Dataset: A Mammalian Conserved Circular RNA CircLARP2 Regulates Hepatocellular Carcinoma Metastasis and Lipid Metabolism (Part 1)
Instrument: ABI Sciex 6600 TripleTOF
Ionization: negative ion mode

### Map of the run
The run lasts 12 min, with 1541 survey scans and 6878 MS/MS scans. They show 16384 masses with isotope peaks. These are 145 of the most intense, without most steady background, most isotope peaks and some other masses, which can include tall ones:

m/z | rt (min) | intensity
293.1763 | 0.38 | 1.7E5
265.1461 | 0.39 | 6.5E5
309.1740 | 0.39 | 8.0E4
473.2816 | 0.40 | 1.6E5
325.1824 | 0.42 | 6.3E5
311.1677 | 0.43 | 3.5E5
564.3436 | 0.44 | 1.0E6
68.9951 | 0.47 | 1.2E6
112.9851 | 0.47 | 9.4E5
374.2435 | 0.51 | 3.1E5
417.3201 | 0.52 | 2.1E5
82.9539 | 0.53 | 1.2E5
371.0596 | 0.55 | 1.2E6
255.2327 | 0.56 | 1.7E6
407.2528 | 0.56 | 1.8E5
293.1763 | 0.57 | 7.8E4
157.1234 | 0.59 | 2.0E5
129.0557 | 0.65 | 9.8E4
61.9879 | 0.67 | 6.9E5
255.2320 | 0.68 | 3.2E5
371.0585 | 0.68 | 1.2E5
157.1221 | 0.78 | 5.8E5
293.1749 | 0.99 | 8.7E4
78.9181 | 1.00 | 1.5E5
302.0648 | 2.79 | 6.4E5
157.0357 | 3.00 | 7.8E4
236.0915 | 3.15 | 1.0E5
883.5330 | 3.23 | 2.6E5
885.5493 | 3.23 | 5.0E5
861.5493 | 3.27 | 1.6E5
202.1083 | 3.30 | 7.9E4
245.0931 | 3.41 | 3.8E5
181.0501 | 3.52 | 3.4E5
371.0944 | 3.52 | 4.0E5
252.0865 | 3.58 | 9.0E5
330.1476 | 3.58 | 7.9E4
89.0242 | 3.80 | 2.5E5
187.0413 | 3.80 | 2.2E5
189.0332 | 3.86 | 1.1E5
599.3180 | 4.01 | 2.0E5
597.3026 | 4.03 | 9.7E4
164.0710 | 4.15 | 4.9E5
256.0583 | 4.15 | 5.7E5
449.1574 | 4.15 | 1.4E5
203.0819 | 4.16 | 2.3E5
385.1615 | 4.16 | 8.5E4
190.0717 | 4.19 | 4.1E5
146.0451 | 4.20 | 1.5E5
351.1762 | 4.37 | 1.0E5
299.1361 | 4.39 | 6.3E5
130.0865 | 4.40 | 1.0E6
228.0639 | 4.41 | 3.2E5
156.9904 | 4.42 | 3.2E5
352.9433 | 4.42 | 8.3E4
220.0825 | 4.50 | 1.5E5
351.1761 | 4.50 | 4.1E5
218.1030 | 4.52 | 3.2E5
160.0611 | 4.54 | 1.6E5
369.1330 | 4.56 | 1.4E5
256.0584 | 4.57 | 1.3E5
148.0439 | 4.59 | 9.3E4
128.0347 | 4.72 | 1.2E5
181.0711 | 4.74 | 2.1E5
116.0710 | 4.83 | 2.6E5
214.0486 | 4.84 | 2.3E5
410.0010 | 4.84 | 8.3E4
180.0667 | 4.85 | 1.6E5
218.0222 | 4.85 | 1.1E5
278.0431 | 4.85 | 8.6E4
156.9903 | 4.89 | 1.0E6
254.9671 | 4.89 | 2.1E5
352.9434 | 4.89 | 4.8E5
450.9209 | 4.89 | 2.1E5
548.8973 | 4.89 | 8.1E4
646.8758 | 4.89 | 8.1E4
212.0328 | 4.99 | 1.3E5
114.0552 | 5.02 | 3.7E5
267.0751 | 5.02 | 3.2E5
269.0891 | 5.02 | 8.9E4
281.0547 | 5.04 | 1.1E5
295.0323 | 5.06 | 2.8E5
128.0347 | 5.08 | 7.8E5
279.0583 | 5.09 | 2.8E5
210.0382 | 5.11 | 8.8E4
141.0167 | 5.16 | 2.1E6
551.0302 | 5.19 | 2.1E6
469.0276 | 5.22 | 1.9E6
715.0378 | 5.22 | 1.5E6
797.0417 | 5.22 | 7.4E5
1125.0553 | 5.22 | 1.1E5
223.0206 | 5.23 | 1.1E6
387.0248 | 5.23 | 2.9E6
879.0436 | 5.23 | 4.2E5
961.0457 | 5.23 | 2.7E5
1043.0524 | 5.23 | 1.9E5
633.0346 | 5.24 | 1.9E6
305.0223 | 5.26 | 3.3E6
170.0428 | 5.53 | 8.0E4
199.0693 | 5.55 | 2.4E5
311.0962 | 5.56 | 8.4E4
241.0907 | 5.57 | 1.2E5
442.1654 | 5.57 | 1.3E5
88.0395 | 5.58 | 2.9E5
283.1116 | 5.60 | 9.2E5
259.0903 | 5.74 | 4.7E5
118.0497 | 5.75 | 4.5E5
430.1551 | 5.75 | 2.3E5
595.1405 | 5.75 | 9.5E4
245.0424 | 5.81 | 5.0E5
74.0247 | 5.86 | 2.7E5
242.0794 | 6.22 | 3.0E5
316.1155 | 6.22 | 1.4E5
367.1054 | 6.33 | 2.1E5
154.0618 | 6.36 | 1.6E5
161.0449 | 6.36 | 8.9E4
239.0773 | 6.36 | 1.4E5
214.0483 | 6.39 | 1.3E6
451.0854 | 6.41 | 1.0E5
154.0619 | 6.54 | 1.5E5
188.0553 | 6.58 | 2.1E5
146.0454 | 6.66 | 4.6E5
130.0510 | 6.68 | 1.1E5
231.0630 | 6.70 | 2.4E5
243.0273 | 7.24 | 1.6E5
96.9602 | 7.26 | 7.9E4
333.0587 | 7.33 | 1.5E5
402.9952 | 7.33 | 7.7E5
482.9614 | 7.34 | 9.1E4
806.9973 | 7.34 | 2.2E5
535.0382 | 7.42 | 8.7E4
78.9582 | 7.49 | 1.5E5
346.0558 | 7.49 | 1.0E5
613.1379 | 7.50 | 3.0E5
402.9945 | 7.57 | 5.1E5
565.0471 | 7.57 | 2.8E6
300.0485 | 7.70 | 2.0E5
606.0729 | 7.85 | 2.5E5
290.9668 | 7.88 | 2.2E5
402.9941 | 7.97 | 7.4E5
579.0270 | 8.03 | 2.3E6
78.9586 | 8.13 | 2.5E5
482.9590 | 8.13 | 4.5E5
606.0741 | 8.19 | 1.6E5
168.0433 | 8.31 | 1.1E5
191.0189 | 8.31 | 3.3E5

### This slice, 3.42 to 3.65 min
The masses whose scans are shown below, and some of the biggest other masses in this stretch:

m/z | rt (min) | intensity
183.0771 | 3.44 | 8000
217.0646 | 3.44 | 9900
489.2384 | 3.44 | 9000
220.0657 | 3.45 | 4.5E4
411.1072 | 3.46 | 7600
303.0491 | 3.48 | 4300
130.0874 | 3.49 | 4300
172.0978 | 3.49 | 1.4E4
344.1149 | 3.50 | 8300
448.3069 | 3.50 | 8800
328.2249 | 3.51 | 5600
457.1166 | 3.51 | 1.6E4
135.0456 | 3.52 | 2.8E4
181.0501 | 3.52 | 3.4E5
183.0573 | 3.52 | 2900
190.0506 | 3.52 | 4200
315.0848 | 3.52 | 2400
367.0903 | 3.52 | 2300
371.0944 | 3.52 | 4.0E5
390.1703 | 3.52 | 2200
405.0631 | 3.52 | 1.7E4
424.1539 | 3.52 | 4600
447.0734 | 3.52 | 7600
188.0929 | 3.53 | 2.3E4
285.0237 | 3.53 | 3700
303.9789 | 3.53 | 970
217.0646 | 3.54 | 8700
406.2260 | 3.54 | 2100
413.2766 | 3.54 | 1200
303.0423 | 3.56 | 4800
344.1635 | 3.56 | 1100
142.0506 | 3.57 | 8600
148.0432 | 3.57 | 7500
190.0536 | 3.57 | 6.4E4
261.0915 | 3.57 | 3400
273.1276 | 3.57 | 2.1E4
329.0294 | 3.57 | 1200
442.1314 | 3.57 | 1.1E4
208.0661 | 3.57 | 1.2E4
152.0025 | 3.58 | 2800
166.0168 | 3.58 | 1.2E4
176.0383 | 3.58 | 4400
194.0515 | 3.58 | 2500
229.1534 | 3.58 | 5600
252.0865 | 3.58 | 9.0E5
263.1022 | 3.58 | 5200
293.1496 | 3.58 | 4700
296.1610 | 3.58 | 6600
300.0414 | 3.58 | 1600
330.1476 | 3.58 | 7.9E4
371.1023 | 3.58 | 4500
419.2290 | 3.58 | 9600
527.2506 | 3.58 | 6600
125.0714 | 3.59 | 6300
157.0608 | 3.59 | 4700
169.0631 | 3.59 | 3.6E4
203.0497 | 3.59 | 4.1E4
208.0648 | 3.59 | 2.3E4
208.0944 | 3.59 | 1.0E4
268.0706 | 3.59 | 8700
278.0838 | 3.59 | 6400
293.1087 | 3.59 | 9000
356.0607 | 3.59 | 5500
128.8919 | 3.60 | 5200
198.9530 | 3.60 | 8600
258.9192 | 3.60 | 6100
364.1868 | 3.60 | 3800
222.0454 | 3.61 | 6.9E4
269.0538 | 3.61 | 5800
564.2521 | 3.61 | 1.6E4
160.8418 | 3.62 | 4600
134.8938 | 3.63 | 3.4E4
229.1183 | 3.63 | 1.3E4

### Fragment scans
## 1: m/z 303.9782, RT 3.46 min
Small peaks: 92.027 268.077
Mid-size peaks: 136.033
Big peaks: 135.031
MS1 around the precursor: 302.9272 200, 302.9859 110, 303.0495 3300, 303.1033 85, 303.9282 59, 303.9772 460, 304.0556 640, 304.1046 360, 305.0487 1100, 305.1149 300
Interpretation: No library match. Candidate ion formulas, none certain: C9H8NO7P2-, score 0.25. The spectrum may be mixed.

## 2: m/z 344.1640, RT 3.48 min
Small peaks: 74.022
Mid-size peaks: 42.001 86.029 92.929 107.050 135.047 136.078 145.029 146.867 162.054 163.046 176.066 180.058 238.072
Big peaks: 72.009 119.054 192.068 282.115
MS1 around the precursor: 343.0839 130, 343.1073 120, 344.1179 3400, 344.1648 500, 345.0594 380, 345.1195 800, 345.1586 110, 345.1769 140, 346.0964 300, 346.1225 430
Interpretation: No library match. Candidate ion formulas, none certain: C15H26N3O4S-, score 0.08. Small ions: 72.009 C2H2NO2-. The spectrum may be mixed.

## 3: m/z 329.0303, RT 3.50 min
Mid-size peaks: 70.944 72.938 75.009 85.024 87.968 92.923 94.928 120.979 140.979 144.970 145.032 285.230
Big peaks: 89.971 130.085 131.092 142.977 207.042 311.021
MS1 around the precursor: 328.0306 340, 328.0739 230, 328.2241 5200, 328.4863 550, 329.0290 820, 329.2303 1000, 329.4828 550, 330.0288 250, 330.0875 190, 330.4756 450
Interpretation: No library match. No formula scored well. Precursor loses H2O to 311.021. Small ions: 75.009 C2H3O3-. The spectrum may be mixed.

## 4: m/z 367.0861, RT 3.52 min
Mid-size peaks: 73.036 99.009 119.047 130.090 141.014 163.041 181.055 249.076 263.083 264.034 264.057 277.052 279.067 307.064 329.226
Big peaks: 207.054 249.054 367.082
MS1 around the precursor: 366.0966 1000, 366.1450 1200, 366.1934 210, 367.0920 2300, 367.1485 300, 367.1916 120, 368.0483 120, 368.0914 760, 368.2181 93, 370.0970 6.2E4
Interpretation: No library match. No formula scored well. Precursor loses C2H4O2 to 307.064. Small ions: 99.009 C4H3O3-.

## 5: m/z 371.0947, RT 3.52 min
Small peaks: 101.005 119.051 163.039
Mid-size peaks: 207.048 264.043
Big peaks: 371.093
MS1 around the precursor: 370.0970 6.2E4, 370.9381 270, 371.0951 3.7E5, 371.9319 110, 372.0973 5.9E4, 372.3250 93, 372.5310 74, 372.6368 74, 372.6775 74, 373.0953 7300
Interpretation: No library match. No formula scored well.

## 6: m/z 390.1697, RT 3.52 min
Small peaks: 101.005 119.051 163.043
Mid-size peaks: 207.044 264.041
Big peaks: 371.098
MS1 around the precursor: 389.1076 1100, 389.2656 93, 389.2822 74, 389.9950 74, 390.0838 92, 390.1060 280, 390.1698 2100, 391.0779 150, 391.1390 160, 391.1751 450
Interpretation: Ion formula probably C16H28N3O6S-. This ion alone may not settle the call. Much of the strong signal is not assigned to this ion.

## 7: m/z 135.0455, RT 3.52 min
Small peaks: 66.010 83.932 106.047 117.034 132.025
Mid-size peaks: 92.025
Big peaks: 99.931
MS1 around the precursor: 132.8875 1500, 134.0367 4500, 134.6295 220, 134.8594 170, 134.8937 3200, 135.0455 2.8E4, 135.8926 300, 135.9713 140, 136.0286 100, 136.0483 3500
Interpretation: Ion formula probably C8H7O2-. Much of the strong signal is not assigned to this ion.

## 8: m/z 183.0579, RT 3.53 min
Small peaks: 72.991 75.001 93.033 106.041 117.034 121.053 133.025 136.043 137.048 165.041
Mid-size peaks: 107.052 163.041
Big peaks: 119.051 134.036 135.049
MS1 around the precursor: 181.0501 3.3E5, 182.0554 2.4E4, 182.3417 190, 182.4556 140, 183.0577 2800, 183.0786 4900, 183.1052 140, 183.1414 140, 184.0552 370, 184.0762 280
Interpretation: Ion formula probably C9H9O4-. What was isolated is the M+2 isotope of that ion. The spectrum may be mixed.

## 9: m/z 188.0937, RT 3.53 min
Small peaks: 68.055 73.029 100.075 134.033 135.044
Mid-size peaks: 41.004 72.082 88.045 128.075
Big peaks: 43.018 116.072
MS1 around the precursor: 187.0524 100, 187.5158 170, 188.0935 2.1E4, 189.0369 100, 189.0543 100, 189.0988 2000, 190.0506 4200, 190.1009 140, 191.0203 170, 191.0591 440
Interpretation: Composition C8H14NO4-; not identified further. Class: Carboxylic acids and derivatives.
Peak formulas, by exact mass: 41.004: C2HO- | 43.018: C2H3O- | 72.082: C4H10N- | 73.029: C3H5O2- | 116.072: C5H10NO2- | 135.044: C8H7O2-

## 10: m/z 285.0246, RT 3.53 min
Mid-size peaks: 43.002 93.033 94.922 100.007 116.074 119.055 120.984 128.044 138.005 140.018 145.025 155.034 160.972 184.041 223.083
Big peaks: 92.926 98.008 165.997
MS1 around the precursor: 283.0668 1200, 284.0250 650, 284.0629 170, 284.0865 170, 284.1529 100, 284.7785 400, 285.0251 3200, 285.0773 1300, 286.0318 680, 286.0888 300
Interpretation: Reads as inorganic or metal-containing ion. A better scan would help confirm this.

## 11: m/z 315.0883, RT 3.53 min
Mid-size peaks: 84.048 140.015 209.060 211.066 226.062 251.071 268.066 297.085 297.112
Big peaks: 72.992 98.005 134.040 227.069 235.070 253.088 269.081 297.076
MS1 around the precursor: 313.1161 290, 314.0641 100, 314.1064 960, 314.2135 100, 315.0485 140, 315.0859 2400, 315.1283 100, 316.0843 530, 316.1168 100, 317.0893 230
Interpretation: Ion formula probably C17H15O6-.
Peak formulas, by exact mass: 72.992: C2HO3- | 209.060: C14H9O2- | 227.069: C14H11O3- | 251.071: C16H11O3- | 253.088: C16H13O3- | 269.081: C16H13O4- | 297.076: C17H13O5-

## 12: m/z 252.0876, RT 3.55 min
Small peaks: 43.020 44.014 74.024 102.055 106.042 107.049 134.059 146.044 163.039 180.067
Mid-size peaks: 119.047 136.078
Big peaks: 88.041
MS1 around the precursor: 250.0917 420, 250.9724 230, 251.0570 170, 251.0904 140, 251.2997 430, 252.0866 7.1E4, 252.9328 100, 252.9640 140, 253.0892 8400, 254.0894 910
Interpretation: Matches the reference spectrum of N-Lactoyl-tyrosine (N-Lac-Tyr). Formula C12H15NO5, ion [M-H]-, structure CC(O)C(O)=NC(Cc1ccc(O)cc1)C(=O)O.
Peak formulas, by exact mass: 74.024: C2H4NO2- glycinate | 88.041: C3H6NO2- | 102.055: C4H8NO2- | 107.049: C7H7O- (*Cc1ccc(O)cc1) | 136.078: C8H10NO- | 146.044: C5H8NO4- (*C(N=C(O)C(C)O)C(=O)O) | 163.039: C9H7O3- (*C(Cc1ccc(O)cc1)C(=O)O) | 180.067: C9H10NO3-

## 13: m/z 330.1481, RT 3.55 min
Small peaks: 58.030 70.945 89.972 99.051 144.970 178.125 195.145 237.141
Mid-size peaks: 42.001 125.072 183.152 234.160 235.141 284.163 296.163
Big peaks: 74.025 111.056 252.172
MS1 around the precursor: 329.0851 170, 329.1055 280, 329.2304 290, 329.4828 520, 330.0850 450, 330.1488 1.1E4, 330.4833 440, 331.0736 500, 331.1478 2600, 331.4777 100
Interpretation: C14H24N3O4S-; most likely C14H25N3O4S as [M-H]-. No structure assigned.
Peak formulas, by exact mass: 58.030: C2H4NO- | 74.025: C2H4NO2- | 111.056: C5H7N2O- | 125.072: C6H9N2O- | 144.970: C3HN2O3S- | 178.125: C11H16NO- | 183.152: C10H19N2O- | 234.160: C13H20N3O- | 252.172: C13H22N3O2- | 284.163: C13H22N3O4- | 296.163: C14H22N3O4-

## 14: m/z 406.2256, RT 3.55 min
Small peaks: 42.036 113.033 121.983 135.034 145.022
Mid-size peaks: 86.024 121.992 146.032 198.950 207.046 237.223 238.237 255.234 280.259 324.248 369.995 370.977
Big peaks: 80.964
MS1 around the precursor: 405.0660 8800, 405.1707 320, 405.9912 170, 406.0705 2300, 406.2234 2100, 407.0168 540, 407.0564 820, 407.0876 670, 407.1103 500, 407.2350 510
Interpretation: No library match. No formula scored well. Small ions: 86.024 C3H4NO2-, 42.036 C2H4N-. The spectrum may be mixed.

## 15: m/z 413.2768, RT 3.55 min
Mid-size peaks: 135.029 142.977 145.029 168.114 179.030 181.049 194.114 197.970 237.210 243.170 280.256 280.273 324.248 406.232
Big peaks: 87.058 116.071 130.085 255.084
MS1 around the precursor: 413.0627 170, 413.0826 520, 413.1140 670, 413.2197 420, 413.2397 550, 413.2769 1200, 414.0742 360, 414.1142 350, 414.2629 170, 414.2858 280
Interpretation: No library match. No formula scored well. Small ions: 116.071 C5H10NO2-, 87.058 C3H7N2O-. The spectrum may be mixed.

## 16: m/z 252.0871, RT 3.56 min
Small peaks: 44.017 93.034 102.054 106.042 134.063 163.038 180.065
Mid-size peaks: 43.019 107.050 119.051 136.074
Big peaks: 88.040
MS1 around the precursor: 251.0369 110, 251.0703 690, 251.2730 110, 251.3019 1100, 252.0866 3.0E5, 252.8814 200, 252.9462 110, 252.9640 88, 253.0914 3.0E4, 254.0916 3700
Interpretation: Level 3: C12H15NO5 | [M-H]- | N-Lactoyl-tyrosine (N-Lac-Tyr) or isomer | O=C(O)C(Cc1ccc(O)cc1)N=C(O)C(C)O. (Organic acids and derivatives > Carboxylic acids and derivatives).
Peak formulas, by exact mass: 88.040: C3H6NO2- | 93.034: C6H5O- | 107.050: C7H7O- | 119.051: C8H7O- | 134.063: C8H8NO- | 180.065: C9H10NO3-

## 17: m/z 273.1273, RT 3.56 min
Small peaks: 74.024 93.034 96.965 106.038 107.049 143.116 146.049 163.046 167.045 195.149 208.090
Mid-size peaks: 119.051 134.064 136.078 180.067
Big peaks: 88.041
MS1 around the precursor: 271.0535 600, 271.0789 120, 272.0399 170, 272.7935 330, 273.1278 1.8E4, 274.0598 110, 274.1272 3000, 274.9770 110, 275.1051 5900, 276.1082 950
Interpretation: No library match. Candidate ion formulas, none certain: C12H21N2O3S-, score 0.49. Small ions: 88.041 C3H6NO2-, 74.024 C2H4NO2-.

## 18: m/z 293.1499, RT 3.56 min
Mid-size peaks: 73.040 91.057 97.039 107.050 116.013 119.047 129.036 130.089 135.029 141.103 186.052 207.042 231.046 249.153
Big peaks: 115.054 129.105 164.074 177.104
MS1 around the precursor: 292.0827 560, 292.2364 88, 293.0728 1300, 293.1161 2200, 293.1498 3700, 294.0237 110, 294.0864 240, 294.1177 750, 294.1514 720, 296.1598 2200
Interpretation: Ion formula probably C15H21N2O4-. A better scan would help confirm this.
Chance of each structure for C15H22N2O4 [M-H]-: H-Leu-Tyr-OH, CC(C)CC(N)C(=O)NC(Cc1ccc(O)cc1)C(=O)O, p=0.12 | H-Tyr-Leu-OH, CC(C)CC(NC(=O)C(N)Cc1ccc(O)cc1)C(=O)O, p=0.08 | H-Tyr-Ile-OH, CCC(C)C(NC(=O)C(N)Cc1ccc(O)cc1)C(=O)O, p=0.06 | CCCCC(NC(=O)C(N)Cc1ccc(O)cc1)C(=O)O, p=0.03 | Ile-Tyr, CCC(C)C(N)C(=O)NC(Cc1ccc(O)cc1)C(=O)O, p=0.03 | other, p=0.68
Peak formulas, by exact mass: 73.040: C2H5N2O- | 91.057: C7H7- | 97.039: C4H5N2O- | 107.050: C7H7O- | 115.054: C9H7- | 119.047: C3H7N2O3- | 129.036: C9H5O- | 129.105: C6H13N2O- | 130.089: C6H12NO2- | 141.103: C7H13N2O- | 177.104: C10H13N2O- | 207.042: C9H7N2O4-

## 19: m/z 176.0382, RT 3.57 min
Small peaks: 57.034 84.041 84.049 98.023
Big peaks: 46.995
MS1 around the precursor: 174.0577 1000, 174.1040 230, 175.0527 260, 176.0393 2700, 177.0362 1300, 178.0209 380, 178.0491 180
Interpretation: Likely N-formyl-l-methionine, CSCCC(NC=O)C(=O)O (C6H11NO3S, [M-H]-). Class: Carboxylic acids and derivatives.
Chance of each structure for C6H11NO3S [M-H]-: N-formyl-l-methionine, CSCCC(NC=O)C(=O)O, p=0.77 | 4-formamido-2-methylsulfanylbutanoic acid, CSC(CCNC=O)C(=O)O, p=0.07 | other, p=0.16
Peak formulas, by exact mass: 46.995: CH3S- | 57.034: C3H5O- | 98.023: C4H4NO2-

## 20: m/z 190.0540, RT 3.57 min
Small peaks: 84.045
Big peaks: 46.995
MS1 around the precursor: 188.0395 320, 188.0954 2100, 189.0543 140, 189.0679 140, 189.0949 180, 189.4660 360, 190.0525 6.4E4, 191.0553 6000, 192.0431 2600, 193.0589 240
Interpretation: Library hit: N-acetyl-dl-methionine; C7H13NO3S; [M-H]-; CSCCC(NC(C)=O)C(=O)O. Belongs to Organic acids and derivatives / Carboxylic acids and derivatives.
Peak formulas, by exact mass: 46.995: CH3S- | 84.045: C4H6NO-

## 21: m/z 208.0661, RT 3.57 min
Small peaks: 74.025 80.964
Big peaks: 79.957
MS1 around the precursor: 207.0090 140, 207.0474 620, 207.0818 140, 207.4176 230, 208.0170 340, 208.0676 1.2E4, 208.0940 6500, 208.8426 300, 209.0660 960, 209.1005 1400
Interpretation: Tentatively 3[N-Morpholino]propane sulfonic acid, O=S(=O)(O)CCCN1CCOCC1 or a related isomer (C7H15NO4S, [M-H]-).
Chance of each structure for C7H15NO4S [M-H]-: 3[N-Morpholino]propane sulfonic acid, O=S(=O)(O)CCCN1CCOCC1, p=0.33 | other, p=0.67
Peak formulas, by exact mass: 74.025: C2H4NO2- | 80.964: HO3S-

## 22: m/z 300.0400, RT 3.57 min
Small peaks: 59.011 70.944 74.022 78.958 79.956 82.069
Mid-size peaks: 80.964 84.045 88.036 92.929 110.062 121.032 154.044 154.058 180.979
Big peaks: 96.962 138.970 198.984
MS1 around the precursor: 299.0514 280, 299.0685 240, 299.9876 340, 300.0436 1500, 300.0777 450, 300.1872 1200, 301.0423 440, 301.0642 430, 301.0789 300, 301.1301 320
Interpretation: Composition C8H14NO9S-; not identified further. A better scan would help confirm this.

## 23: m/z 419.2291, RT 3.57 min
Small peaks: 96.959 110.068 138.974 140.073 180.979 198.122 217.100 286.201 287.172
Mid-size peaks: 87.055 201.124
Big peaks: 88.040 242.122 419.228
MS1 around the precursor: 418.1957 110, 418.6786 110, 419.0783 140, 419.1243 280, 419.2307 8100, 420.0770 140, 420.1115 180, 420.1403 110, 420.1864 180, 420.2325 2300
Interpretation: C21H31N4O5-; most likely C21H32N4O5 as [M-H]-. No structure assigned.
Chance of each structure for C21H32N4O5 [M-H]-: CC(C)CC(NC(=O)C(Cc1ccccc1)NC(=O)C(C)N)C(=O)NC(C)C(=O)O (in silico), p=0.12 | CCC(C)C(NC(=O)C(Cc1ccccc1)NC(=O)C(C)N)C(=O)NC(C)C(=O)O (in silico), p=0.05 | other, p=0.83
Peak formulas, by exact mass: 87.055: C3H7N2O- | 88.040: C3H6NO2- | 201.124: C9H17N2O3- | 217.100: C17H13- | 286.201: C15H28NO4- | 287.172: C12H23N4O4- | 419.228: C21H31N4O5- (precursor)

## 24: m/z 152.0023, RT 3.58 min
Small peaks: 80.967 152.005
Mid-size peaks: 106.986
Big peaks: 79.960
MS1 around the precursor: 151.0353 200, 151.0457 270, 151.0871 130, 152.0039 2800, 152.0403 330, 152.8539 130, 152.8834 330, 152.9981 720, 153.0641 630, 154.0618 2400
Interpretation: Reads as inorganic or metal-containing ion.

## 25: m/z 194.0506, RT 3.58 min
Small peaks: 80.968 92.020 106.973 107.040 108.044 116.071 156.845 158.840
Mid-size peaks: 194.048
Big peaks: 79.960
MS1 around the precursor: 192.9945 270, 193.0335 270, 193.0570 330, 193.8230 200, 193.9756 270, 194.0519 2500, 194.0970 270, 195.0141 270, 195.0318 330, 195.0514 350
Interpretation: Ion formula probably C6H12NO4S-. Much of the strong signal is not assigned to this ion.

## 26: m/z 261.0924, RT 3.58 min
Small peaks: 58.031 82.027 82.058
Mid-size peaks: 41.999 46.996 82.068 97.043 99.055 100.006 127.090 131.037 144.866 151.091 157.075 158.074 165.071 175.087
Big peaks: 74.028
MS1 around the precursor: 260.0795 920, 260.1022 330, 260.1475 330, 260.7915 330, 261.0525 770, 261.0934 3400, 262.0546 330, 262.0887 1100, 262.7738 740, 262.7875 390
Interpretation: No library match. No formula scored well. Small ions: 58.031 C2H4NO-.

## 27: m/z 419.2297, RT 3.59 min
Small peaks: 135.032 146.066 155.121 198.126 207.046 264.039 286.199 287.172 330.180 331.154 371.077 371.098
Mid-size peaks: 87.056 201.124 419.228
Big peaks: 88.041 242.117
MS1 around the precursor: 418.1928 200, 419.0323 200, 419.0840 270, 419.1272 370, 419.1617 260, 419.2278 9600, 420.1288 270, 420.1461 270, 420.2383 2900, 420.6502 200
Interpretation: C21H31N4O5-; most likely C21H32N4O5 as [M-H]-. No structure assigned. Class: Polypeptides.
Chance of each structure for C21H32N4O5 [M-H]-: CC(C)CC(NC(=O)C(Cc1ccccc1)NC(=O)C(C)N)C(=O)NC(C)C(=O)O (in silico), p=0.12 | CCC(C)C(NC(=O)C(Cc1ccccc1)NC(=O)C(C)N)C(=O)NC(C)C(=O)O (in silico), p=0.05 | other, p=0.83
Peak formulas, by exact mass: 87.056: C3H7N2O- | 88.041: C3H6NO2- | 201.124: C9H17N2O3- | 242.117: C15H16NO2- | 287.172: C12H23N4O4- | 330.180: C18H24N3O3- | 419.228: C21H31N4O5- (precursor)

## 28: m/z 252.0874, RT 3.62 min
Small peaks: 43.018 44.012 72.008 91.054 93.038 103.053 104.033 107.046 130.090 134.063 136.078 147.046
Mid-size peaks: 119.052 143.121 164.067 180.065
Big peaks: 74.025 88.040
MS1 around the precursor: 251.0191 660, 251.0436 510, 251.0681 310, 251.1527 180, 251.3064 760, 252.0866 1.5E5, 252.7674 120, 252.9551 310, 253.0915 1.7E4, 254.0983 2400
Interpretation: Likely N-Lactoyl-tyrosine (N-Lac-Tyr), CC(O)C(=O)NC(Cc1ccc(O)cc1)C(=O)O (C12H15NO5, [M-H]-). Class: Carboxylic acids and derivatives.
Chance of each structure for C12H15NO5 [M-H]-: N-Lactoyl-tyrosine (N-Lac-Tyr), CC(O)C(=O)NC(Cc1ccc(O)cc1)C(=O)O, p=0.70 | other, p=0.30
Peak formulas, by exact mass: 43.018: C2H3O- | 72.008: C2H2NO2- | 74.025: C2H4NO2- glycinate | 88.040: C3H6NO2- | 91.054: C7H7- | 134.063: C8H8NO- | 136.078: C8H10NO- | 147.046: C9H7O2- | 180.065: C9H10NO3- (*NC(Cc1ccc(O)cc1)C(=O)O)

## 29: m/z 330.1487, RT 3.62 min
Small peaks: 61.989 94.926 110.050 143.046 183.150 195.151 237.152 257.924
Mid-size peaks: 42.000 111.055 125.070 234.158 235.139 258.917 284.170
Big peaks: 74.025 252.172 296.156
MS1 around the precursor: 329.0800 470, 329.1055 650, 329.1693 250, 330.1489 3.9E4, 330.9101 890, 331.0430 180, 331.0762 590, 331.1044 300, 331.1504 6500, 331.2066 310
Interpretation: Ion formula probably C14H24N3O4S-.
Peak formulas, by exact mass: 42.000: CNO- | 74.025: C2H4NO2- | 143.046: C5H7N2O3- | 183.150: C10H19N2O- | 195.151: C11H19N2O- | 235.139: C11H23O3S- | 252.172: C13H22N3O2-

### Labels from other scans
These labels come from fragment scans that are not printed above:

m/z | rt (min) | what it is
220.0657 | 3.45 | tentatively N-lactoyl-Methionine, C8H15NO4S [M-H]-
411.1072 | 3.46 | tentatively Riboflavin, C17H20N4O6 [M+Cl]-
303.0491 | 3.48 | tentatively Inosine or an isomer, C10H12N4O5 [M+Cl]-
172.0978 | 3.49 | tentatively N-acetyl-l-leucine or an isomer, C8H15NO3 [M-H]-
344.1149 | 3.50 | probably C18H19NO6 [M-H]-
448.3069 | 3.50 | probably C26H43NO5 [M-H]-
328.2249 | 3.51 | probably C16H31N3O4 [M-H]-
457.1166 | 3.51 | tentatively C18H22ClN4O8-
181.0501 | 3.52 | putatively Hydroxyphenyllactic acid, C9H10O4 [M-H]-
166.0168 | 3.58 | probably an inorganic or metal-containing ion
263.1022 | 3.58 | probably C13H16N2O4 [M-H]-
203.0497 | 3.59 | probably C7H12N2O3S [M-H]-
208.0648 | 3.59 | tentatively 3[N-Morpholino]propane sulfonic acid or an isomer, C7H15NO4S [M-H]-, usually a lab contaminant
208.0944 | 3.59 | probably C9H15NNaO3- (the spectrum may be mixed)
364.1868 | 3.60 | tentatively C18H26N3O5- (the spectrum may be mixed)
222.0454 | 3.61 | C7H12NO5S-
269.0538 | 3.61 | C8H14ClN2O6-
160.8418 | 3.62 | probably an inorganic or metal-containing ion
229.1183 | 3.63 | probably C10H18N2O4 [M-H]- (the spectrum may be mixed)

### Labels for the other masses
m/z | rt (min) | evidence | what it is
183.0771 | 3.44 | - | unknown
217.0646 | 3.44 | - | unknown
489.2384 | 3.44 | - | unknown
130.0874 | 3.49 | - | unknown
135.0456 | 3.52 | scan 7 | tentatively C8H7O2- (the spectrum may be mixed)
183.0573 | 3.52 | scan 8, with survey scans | probably an isotope peak of 181.0501
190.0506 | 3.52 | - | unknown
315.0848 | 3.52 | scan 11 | tentatively C17H15O6-
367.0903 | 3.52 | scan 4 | unknown
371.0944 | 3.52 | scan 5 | unknown
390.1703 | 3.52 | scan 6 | tentatively C16H28N3O6S- (the spectrum may be mixed)
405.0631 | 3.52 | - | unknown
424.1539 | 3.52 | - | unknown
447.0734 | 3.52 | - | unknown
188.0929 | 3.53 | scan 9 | C8H14NO4-
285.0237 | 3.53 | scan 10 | probably an inorganic or metal-containing ion
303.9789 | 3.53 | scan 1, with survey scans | probably an isotope peak of 301.9806
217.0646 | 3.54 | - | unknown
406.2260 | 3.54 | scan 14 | unknown
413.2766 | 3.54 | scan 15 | unknown
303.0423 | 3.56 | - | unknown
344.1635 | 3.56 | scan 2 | unknown
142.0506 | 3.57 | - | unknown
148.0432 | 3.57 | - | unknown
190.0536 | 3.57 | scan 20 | putatively N-acetyl-dl-methionine, C7H13NO3S [M-H]-
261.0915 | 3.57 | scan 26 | unknown
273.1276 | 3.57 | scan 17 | unknown
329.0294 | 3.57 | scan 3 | unknown
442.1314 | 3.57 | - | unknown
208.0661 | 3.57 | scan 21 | tentatively 3[N-Morpholino]propane sulfonic acid or an isomer, C7H15NO4S [M-H]-, usually a lab contaminant
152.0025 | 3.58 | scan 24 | probably an inorganic or metal-containing ion
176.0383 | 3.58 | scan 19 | likely N-formyl-l-methionine, C6H11NO3S [M-H]-
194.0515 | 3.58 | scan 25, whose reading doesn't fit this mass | unknown
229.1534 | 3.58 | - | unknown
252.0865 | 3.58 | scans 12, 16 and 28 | putatively N-Lactoyl-tyrosine (N-Lac-Tyr), C12H15NO5 [M-H]-
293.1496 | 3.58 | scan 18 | tentatively C15H21N2O4-
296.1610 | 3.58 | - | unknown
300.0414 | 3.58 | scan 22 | probably C8H14NO9S-
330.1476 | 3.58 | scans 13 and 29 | probably C14H25N3O4S [M-H]-
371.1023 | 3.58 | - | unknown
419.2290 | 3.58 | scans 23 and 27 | probably C21H32N4O5 [M-H]-
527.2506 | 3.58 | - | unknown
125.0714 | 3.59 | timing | probably an in-source fragment of the molecule that gives 330.1476 (C14H25N3O4S)
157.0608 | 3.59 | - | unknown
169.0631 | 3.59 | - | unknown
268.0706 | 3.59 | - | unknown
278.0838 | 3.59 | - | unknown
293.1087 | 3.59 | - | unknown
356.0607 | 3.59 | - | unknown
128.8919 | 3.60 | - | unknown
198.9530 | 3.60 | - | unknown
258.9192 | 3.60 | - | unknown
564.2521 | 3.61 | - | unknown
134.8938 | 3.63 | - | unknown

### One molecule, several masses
- At 3.58 min, 2 masses probably come from one molecule, C14H25N3O4S: 330.1476 [M-H]- and 125.0714 fragment.